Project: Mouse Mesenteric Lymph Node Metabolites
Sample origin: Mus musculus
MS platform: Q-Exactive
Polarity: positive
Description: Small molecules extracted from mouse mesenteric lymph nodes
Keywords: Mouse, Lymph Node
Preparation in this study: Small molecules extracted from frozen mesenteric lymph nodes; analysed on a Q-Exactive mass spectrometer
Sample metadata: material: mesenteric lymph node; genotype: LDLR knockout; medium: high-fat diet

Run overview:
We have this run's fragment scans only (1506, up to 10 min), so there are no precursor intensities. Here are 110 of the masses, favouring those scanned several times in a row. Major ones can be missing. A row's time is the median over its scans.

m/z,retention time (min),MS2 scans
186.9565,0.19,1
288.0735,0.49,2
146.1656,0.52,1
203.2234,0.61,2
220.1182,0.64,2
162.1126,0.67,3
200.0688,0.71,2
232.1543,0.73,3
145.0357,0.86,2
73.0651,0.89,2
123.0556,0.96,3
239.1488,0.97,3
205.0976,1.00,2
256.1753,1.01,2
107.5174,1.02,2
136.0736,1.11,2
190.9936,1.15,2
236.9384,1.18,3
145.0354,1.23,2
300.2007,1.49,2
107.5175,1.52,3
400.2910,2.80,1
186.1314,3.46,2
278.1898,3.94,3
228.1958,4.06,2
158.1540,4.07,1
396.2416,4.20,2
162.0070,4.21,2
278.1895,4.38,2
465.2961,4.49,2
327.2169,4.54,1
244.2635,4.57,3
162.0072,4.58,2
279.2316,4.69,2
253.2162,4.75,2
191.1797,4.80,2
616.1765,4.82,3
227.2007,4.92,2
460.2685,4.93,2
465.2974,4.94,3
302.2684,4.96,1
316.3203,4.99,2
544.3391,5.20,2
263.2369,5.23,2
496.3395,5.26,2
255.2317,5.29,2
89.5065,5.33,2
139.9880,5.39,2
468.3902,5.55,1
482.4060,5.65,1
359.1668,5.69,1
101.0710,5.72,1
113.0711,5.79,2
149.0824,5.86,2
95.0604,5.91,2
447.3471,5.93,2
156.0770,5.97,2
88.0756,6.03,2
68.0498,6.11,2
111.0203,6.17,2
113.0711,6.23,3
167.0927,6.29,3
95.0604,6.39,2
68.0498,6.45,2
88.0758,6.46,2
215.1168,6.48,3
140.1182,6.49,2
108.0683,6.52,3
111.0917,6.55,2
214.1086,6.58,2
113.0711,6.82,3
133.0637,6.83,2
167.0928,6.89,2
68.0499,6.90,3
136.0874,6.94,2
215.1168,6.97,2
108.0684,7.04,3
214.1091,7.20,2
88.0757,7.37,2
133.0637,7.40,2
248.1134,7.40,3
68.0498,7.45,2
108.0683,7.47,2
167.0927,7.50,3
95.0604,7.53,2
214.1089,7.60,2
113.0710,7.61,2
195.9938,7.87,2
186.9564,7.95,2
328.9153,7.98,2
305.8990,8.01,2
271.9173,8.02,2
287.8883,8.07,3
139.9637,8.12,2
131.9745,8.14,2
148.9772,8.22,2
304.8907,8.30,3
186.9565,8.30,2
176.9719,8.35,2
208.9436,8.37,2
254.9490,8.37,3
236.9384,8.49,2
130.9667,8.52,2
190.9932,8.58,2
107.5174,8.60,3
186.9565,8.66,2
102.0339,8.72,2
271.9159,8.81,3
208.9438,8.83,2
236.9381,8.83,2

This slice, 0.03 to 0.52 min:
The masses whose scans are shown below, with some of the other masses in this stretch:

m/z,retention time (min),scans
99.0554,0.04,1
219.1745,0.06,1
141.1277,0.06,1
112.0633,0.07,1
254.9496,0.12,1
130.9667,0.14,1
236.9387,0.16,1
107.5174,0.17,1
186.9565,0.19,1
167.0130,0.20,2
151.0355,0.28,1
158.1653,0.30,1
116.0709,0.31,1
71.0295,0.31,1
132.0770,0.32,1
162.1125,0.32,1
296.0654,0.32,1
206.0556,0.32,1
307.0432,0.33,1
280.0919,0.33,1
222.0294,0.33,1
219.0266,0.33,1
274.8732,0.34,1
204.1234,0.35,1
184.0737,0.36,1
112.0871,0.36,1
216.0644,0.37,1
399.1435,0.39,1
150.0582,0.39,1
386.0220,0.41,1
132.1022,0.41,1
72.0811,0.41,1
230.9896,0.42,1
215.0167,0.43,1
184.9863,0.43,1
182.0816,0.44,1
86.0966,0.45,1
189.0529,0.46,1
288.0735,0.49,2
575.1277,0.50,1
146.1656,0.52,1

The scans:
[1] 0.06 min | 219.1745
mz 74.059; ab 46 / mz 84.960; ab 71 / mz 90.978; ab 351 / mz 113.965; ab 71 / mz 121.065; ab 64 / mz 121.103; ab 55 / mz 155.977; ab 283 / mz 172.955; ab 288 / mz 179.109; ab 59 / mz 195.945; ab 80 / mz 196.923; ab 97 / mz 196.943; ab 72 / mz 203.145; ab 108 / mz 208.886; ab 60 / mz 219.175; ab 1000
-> Best ion formula, uncertain: C15H23O+. The call may need more than this one scan. Some main peaks are unassigned, so the spectrum may be mixed.

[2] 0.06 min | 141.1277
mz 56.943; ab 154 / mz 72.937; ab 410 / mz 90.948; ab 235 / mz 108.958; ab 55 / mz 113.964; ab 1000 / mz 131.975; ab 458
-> Best ion formula, uncertain: C9H17O+. Some main peaks are unassigned, so the spectrum may be mixed.

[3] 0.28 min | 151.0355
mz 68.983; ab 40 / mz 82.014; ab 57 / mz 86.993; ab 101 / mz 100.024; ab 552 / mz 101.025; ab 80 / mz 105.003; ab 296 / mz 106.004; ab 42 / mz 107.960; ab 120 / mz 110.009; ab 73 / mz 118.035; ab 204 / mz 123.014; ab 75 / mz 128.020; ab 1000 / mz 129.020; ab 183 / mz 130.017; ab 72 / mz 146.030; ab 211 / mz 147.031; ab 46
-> Probably not a sample metabolite as such: magnesium adduct ion, MgC5H7N2O2+. Estimated probability 0.79.

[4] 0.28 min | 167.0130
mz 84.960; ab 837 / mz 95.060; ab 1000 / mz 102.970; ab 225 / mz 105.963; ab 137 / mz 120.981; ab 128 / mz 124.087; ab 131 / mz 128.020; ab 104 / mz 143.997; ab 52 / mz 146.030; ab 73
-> Reads as inorganic or metal-containing ion. A better scan would help confirm this. Estimated probability 0.78.

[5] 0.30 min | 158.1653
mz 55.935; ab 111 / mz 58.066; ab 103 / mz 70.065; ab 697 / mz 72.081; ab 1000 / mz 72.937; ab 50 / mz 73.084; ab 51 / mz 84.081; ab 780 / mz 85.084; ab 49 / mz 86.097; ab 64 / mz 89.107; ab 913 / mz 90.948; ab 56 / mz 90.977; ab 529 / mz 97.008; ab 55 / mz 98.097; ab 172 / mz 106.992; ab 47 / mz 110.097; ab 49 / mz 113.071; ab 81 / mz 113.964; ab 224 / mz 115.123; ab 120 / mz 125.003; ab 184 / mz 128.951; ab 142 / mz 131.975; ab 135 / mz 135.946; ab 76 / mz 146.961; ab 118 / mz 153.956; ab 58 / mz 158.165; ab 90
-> Likely formula C8H19N3 ([M+H]+, ion C8H20N3+). Estimated probability 0.83.
Ranked candidates for C8H19N3 [M+H]+:
- NCC=CCNCCCCN (in silico), p=0.12
- N'-[3-(aziridin-1-yl)propyl]propane-1,3-diamine, NCCCNCCCN1CC1, p=0.07
- none of these, p=0.81
Annotated peaks:
- 58.066: C3H8N+ loss of C5H12N2
- 70.065: C4H8N+ loss of C4H12N2
- 72.081: C4H10N+ loss of C4H10N2
- 84.081: C5H10N+ loss of C3H10N2
- 86.097: C5H12N+ loss of C3H8N2
- 89.107: C4H13N2+ loss of C4H7N
- 98.097: C6H12N+ loss of C2H8N2
- 115.123: C6H15N2+ loss of C2H5N
- 158.165: precursor

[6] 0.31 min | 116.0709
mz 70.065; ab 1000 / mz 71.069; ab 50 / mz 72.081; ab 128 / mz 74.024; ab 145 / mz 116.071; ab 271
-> Likely Proline, O=C(O)C1CCCN1 (C5H9NO2, [M+H]+). Estimated probability 0.87.
Ranked candidates for C5H9NO2 [M+H]+:
- Proline, O=C(O)C1CCCN1, p=0.87
- none of these, p=0.13
Annotated peaks:
- 70.065: C4H8N+ pyrrolinium (proline/pyrrolidine immonium)
- 72.081: C4H10N+ loss of CO2
- 74.024: C2H4NO2+ loss of C3H6
- 116.071: precursor

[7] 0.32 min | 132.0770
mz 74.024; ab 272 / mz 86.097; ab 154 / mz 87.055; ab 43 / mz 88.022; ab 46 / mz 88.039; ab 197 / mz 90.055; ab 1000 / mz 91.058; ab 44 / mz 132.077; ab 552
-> Likely Creatine, CN(CC(=O)O)C(=N)N (C4H9N3O2, [M+H]+). Estimated probability 0.87. Class: Carboxylic acids and derivatives.
Ranked candidates for C4H9N3O2 [M+H]+:
- Creatine, CN(CC(=O)O)C(=N)N, p=0.87
- none of these, p=0.13
Annotated peaks:
- 74.024: C2H4NO2+ loss of C2H6N2
- 87.055: C3H7N2O+ loss of CH3NO
- 88.039: C3H6NO2+ loss of CH4N2
- 90.055: C3H8NO2+ loss of CH2N2
- 132.077: precursor

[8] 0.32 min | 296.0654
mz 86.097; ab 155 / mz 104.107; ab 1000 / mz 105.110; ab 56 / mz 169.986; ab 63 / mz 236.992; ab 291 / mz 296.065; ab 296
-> Likely Glycero-3-phosphocholine, C[N+](C)(C)CCOP(=O)([O-])OCC(O)CO (C8H20NO6P, [M+K]+). Estimated probability 0.78.
Ranked candidates for C8H20NO6P [M+K]+:
- Glycero-3-phosphocholine, C[N+](C)(C)CCOP(=O)([O-])OCC(O)CO, p=0.78
- none of these, p=0.22
Annotated peaks:
- 86.097: C5H12N+
- 104.107: C5H14NO+ choline
- 236.992: C5H11KO6P+ (*CCOP(=O)([O-])OCC(O)CO)
- 296.065: precursor

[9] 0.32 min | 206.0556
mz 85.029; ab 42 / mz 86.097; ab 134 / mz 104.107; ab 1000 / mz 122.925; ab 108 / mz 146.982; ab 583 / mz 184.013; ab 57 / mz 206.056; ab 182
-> [M+Na]+ of C5H14NO4P; best candidate, uncertain: Phosphocholine, C[N+](C)(C)CCOP(=O)([O-])O. Estimated probability 0.60.
Ranked candidates for C5H14NO4P [M+Na]+:
- Phosphocholine, C[N+](C)(C)CCOP(=O)([O-])O, p=0.60
- none of these, p=0.40
Annotated peaks:
- 86.097: C5H12N+ loss of H2NaO4P
- 104.107: C5H14NO+ loss of NaO3P
- 146.982: C2H5NaO4P+ loss of C3H9N
- 206.056: precursor

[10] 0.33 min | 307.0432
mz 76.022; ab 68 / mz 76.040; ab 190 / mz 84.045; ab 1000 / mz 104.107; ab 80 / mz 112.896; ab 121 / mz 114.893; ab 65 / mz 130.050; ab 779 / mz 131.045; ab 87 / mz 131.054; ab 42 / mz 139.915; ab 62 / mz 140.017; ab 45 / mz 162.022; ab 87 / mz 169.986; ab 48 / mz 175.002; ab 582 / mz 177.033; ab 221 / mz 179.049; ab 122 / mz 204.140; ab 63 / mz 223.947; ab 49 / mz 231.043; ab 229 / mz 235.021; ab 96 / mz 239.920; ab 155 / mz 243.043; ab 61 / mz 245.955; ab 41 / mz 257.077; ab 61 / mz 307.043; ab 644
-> Precursor loses C5H8O4 to 175.002. Fragments with one fitting formula: 130.050 C5H8NO3+, 104.107 C5H14NO+, 84.045 C4H6NO+, 76.040 C2H6NO2+.

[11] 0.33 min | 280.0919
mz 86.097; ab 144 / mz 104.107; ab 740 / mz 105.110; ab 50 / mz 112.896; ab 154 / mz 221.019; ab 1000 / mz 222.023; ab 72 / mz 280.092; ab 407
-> Elutes with scan 8, and the two masses fit one molecule, C8H20NO6P, as [M+K]+ there and [M+Na]+ here. Glycero-3-phosphocholine, C[N+](C)(C)CCOP(=O)([O-])OCC(O)CO; C8H20NO6P, [M+Na]+. No standard was run. Estimated probability 0.95.
Ranked candidates for C8H20NO6P [M+Na]+:
- Glycero-3-phosphocholine, C[N+](C)(C)CCOP(=O)([O-])OCC(O)CO, p=0.95
- none of these, p=0.05
Annotated peaks:
- 86.097: C5H12N+ loss of C3H8NaO6P
- 104.107: C5H14NO+ choline
- 221.019: C5H11NaO6P+ (*CCOP(=O)([O-])OCC(O)CO)
- 280.092: precursor

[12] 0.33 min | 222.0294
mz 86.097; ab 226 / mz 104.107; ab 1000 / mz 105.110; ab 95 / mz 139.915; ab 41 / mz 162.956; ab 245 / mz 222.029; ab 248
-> Appears at about the same time as scan 9, and the two masses fit one molecule, C5H14NO4P, as [M+Na]+ there and [M+K]+ here. Likely Phosphocholine, C[N+](C)(C)CCOP(=O)([O-])O (C5H14NO4P, [M+K]+). Estimated probability 0.79.
Ranked candidates for C5H14NO4P [M+K]+:
- Phosphocholine, C[N+](C)(C)CCOP(=O)([O-])O, p=0.79
- none of these, p=0.21
Annotated peaks:
- 86.097: C5H12N+ loss of H2KO4P
- 104.107: C5H14NO+ choline
- 162.956: C2H5KO4P+ loss of C3H9N
- 222.029: precursor

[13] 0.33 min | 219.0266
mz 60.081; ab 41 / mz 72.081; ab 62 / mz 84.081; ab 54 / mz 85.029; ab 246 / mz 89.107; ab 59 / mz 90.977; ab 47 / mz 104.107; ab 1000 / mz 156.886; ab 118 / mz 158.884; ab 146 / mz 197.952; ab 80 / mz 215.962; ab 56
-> Fragments with one fitting formula: 85.029 C4H5O2+.

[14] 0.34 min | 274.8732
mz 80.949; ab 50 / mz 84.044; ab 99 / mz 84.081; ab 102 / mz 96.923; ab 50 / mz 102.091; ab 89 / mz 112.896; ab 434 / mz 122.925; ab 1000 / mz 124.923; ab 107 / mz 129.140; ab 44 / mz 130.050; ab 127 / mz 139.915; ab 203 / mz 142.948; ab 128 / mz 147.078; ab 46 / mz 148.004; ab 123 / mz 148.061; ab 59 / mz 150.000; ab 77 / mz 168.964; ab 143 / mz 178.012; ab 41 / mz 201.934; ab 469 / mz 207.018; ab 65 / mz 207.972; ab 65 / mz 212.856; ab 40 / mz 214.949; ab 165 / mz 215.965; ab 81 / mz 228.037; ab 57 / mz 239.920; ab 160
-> Unassigned.

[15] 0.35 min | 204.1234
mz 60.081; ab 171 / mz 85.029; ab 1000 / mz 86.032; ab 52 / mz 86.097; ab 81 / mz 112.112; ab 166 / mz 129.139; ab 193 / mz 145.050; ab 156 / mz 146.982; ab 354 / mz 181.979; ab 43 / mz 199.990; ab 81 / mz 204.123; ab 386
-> Tentatively Acetylcarnitine, CC(=O)OC(CC(=O)O)C[N+](C)(C)C or a related isomer (C9H18NO4, [M]+). Estimated probability 0.68.
Annotated peaks:
- 60.081: C3H10N+ loss of C6H8O4
- 85.029: C4H5O2+ loss of C5H13NO2
- 86.097: C5H12N+ loss of C4H6O4
- 112.112: C7H14N+ loss of C2H4O4
- 145.050: C6H9O4+ loss of C3H9N
- 204.123: precursor

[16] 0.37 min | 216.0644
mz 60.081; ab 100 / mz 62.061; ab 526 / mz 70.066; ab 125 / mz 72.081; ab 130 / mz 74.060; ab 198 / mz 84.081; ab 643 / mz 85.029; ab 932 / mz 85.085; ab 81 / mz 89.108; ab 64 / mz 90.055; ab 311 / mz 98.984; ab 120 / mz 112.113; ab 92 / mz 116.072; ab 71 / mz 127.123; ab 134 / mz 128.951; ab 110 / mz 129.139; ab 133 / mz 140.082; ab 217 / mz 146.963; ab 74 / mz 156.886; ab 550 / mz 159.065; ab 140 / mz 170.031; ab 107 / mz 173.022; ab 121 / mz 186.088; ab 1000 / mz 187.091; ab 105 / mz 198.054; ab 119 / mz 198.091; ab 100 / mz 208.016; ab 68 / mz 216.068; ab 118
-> Best ion formula, uncertain: C5H15NO6P+. A better scan would help confirm this. Estimated probability 0.80.
Annotated peaks:
- 60.081: C3H10N+ loss of C2H5O6P
- 62.061: C2H8NO+ loss of C3H7O5P
- 70.066: C4H8N+
- 72.081: C4H10N+ loss of CH5O6P
- 74.060: C3H8NO+ loss of C2H7O5P
- 84.081: C5H10N+
- 85.029: C4H5O2+
- 90.055: C3H8NO2+ loss of C2H7O4P
- 98.984: H4O4P+ loss of C5H11NO2
- 173.022: C3H10O6P+ loss of C2H5N
- 198.054: C5H13NO5P+ loss of H2O

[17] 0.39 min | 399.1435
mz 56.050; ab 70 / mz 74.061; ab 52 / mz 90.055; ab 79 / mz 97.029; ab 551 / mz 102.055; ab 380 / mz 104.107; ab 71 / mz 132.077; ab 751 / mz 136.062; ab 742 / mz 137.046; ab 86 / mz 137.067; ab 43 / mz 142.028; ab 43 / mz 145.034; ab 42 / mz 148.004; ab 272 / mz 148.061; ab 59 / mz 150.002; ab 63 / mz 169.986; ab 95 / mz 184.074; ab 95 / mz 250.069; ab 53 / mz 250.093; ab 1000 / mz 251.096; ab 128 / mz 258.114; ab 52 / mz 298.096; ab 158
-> Likely formula C15H23N6O5S ([M]+, ion C15H23N6O5S+). Estimated probability 0.82. Class: 5'-deoxyribonucleosides.
Annotated peaks:
- 56.050: C3H6N+
- 74.061: C3H8NO+
- 90.055: C3H8NO2+
- 97.029: C5H5O2+
- 102.055: C4H8NO2+
- 104.107: C5H14NO+
- 132.077: C4H10N3O2+
- 136.062: C5H6N5+
- 137.046: C5H5N4O+
- 148.061: C5H10NO4+
- 150.002: C7H4NOS+
- 250.093: C10H12N5O3+ loss of C5H11NO2S
- 298.096: C11H16N5O3S+ loss of C4H7NO2

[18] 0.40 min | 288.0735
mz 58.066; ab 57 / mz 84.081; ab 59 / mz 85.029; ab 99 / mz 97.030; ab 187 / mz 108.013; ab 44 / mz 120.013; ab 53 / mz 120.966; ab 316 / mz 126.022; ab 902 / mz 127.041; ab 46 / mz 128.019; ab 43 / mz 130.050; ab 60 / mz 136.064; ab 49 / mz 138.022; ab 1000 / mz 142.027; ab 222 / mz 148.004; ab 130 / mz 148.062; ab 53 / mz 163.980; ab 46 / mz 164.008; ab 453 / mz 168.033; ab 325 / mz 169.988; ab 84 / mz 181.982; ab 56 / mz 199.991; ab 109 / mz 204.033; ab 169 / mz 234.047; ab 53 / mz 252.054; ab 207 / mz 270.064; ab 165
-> Likely formula C8H17NO8S ([M+H]+, ion C8H18NO8S+). A better scan would help confirm this. Estimated probability 0.83.
Ranked candidates for C8H17NO8S [M+H]+:
- O=C(CNCCS(=O)(=O)O)C(O)C(O)C(O)CO, p=0.19
- O=CC(NCCS(=O)(=O)O)C(O)C(O)C(O)CO (in silico), p=0.10
- none of these, p=0.71
Annotated peaks:
- 58.066: C3H8N+
- 84.081: C5H10N+
- 85.029: C4H5O2+
- 126.022: C2H8NO3S+ loss of C6H10O5
- 128.019: CH6NO6+ loss of C7H12O2S
- 130.050: C5H8NO3+
- 138.022: C3H8NO3S+ loss of C5H10O5
- 142.027: C6H6O4+•
- 168.033: C4H10NO4S+ loss of C4H8O4
- 204.033: C7H10NO4S+
- 252.054: C8H14NO6S+ loss of 2 H2O
- 270.064: C8H16NO7S+ loss of H2O

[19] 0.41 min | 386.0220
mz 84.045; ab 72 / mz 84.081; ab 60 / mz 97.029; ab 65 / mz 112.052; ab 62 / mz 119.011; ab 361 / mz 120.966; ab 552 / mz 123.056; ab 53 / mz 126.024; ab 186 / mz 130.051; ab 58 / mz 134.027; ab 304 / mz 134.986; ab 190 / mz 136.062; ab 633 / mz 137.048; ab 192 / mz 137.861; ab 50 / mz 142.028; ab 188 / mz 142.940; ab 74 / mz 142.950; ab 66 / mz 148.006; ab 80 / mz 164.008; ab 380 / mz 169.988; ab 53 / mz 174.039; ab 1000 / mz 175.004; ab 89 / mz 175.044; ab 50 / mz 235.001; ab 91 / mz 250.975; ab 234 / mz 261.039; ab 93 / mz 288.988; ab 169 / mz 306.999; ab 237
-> Fragments with one fitting formula: 97.029 C5H5O2+, 84.081 C5H10N+, 84.045 C4H6NO+.

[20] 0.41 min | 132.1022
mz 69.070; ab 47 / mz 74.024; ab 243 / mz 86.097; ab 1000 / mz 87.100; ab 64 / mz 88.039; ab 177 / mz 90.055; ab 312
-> Tentatively Leucine, CC(C)CC(N)C(=O)O or a related isomer (C6H13NO2, [M+H]+). Estimated probability 0.56.
Annotated peaks:
- 69.070: C5H9+ loss of CH5NO2
- 74.024: C2H4NO2+ loss of C4H10
- 86.097: C5H12N+ loss of CH2O2
- 88.039: C3H6NO2+ loss of C3H8
- 90.055: C3H8NO2+ loss of C3H6

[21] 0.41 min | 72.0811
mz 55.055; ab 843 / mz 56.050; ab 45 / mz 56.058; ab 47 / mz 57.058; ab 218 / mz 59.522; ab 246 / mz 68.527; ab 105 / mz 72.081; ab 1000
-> Best ion formula, uncertain: C4H10N+. Possibly formed in the source. Estimated probability 0.87.
Annotated peaks:
- 55.055: C4H7+ loss of NH3
- 56.050: C3H6N+ loss of CH4
- 72.081: precursor

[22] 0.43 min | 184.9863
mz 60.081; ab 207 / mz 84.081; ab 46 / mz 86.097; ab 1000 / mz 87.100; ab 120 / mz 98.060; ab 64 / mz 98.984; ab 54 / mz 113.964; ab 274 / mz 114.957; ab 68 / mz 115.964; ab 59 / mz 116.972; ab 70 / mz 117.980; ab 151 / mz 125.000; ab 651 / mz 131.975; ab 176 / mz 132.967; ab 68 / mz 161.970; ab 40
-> Reads as inorganic or metal-containing ion. Estimated probability 0.80.

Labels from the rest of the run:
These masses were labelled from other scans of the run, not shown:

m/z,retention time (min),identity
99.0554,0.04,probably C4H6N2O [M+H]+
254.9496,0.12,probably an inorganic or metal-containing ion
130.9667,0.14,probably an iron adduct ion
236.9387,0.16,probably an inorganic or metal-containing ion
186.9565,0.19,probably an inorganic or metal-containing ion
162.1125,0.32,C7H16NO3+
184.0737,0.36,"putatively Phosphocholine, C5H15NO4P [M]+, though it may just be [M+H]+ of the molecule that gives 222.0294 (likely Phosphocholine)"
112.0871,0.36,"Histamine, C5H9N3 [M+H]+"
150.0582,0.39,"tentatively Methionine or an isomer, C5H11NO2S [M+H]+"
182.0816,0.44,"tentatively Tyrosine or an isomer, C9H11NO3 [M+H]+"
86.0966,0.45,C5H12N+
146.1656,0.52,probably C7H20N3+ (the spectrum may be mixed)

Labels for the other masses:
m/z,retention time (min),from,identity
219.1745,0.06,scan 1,tentatively C15H23O+ (the spectrum may be mixed)
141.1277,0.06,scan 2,tentatively C9H17O+ (the spectrum may be mixed)
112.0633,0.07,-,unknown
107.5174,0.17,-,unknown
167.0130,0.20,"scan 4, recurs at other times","probably an inorganic or metal-containing ion (perhaps background, or a peak's tail)"
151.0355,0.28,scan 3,probably a magnesium adduct ion
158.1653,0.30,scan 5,probably C8H19N3 [M+H]+
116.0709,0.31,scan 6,"likely Proline, C5H9NO2 [M+H]+"
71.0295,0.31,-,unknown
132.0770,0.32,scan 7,"likely Creatine, C4H9N3O2 [M+H]+"
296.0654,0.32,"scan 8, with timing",probably [M+K]+ of the molecule that gives 280.0919 (Glycero-3-phosphocholine)
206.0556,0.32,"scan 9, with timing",probably [M+Na]+ of the molecule that gives 222.0294 (likely Phosphocholine)
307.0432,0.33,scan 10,unknown
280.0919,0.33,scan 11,"Glycero-3-phosphocholine, C8H20NO6P [M+Na]+"
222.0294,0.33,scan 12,"likely Phosphocholine, C5H14NO4P [M+K]+"
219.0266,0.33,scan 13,unknown
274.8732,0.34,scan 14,unknown
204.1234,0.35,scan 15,"tentatively Acetylcarnitine or an isomer, C9H18NO4 [M]+"
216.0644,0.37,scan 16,tentatively C5H15NO6P+
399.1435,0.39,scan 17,probably C15H23N6O5S [M]+
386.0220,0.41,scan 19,unknown
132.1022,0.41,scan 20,"tentatively Leucine or an isomer, C6H13NO2 [M+H]+"
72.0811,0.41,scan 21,tentatively C4H10N+
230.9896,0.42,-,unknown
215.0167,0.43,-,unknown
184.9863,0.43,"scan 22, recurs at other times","probably an inorganic or metal-containing ion (perhaps background, or a peak's tail)"
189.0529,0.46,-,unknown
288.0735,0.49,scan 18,probably C8H17NO8S [M+H]+
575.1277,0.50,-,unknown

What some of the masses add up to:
- At 0.33 min, 2 masses probably come from one molecule, Glycero-3-phosphocholine (C8H20NO6P): 280.0919 [M+Na]+ and 296.0654 [M+K]+.
- At 0.33 min, 2 masses probably come from one molecule, likely Phosphocholine (C5H14NO4P): 222.0294 [M+K]+ and 206.0556 [M+Na]+.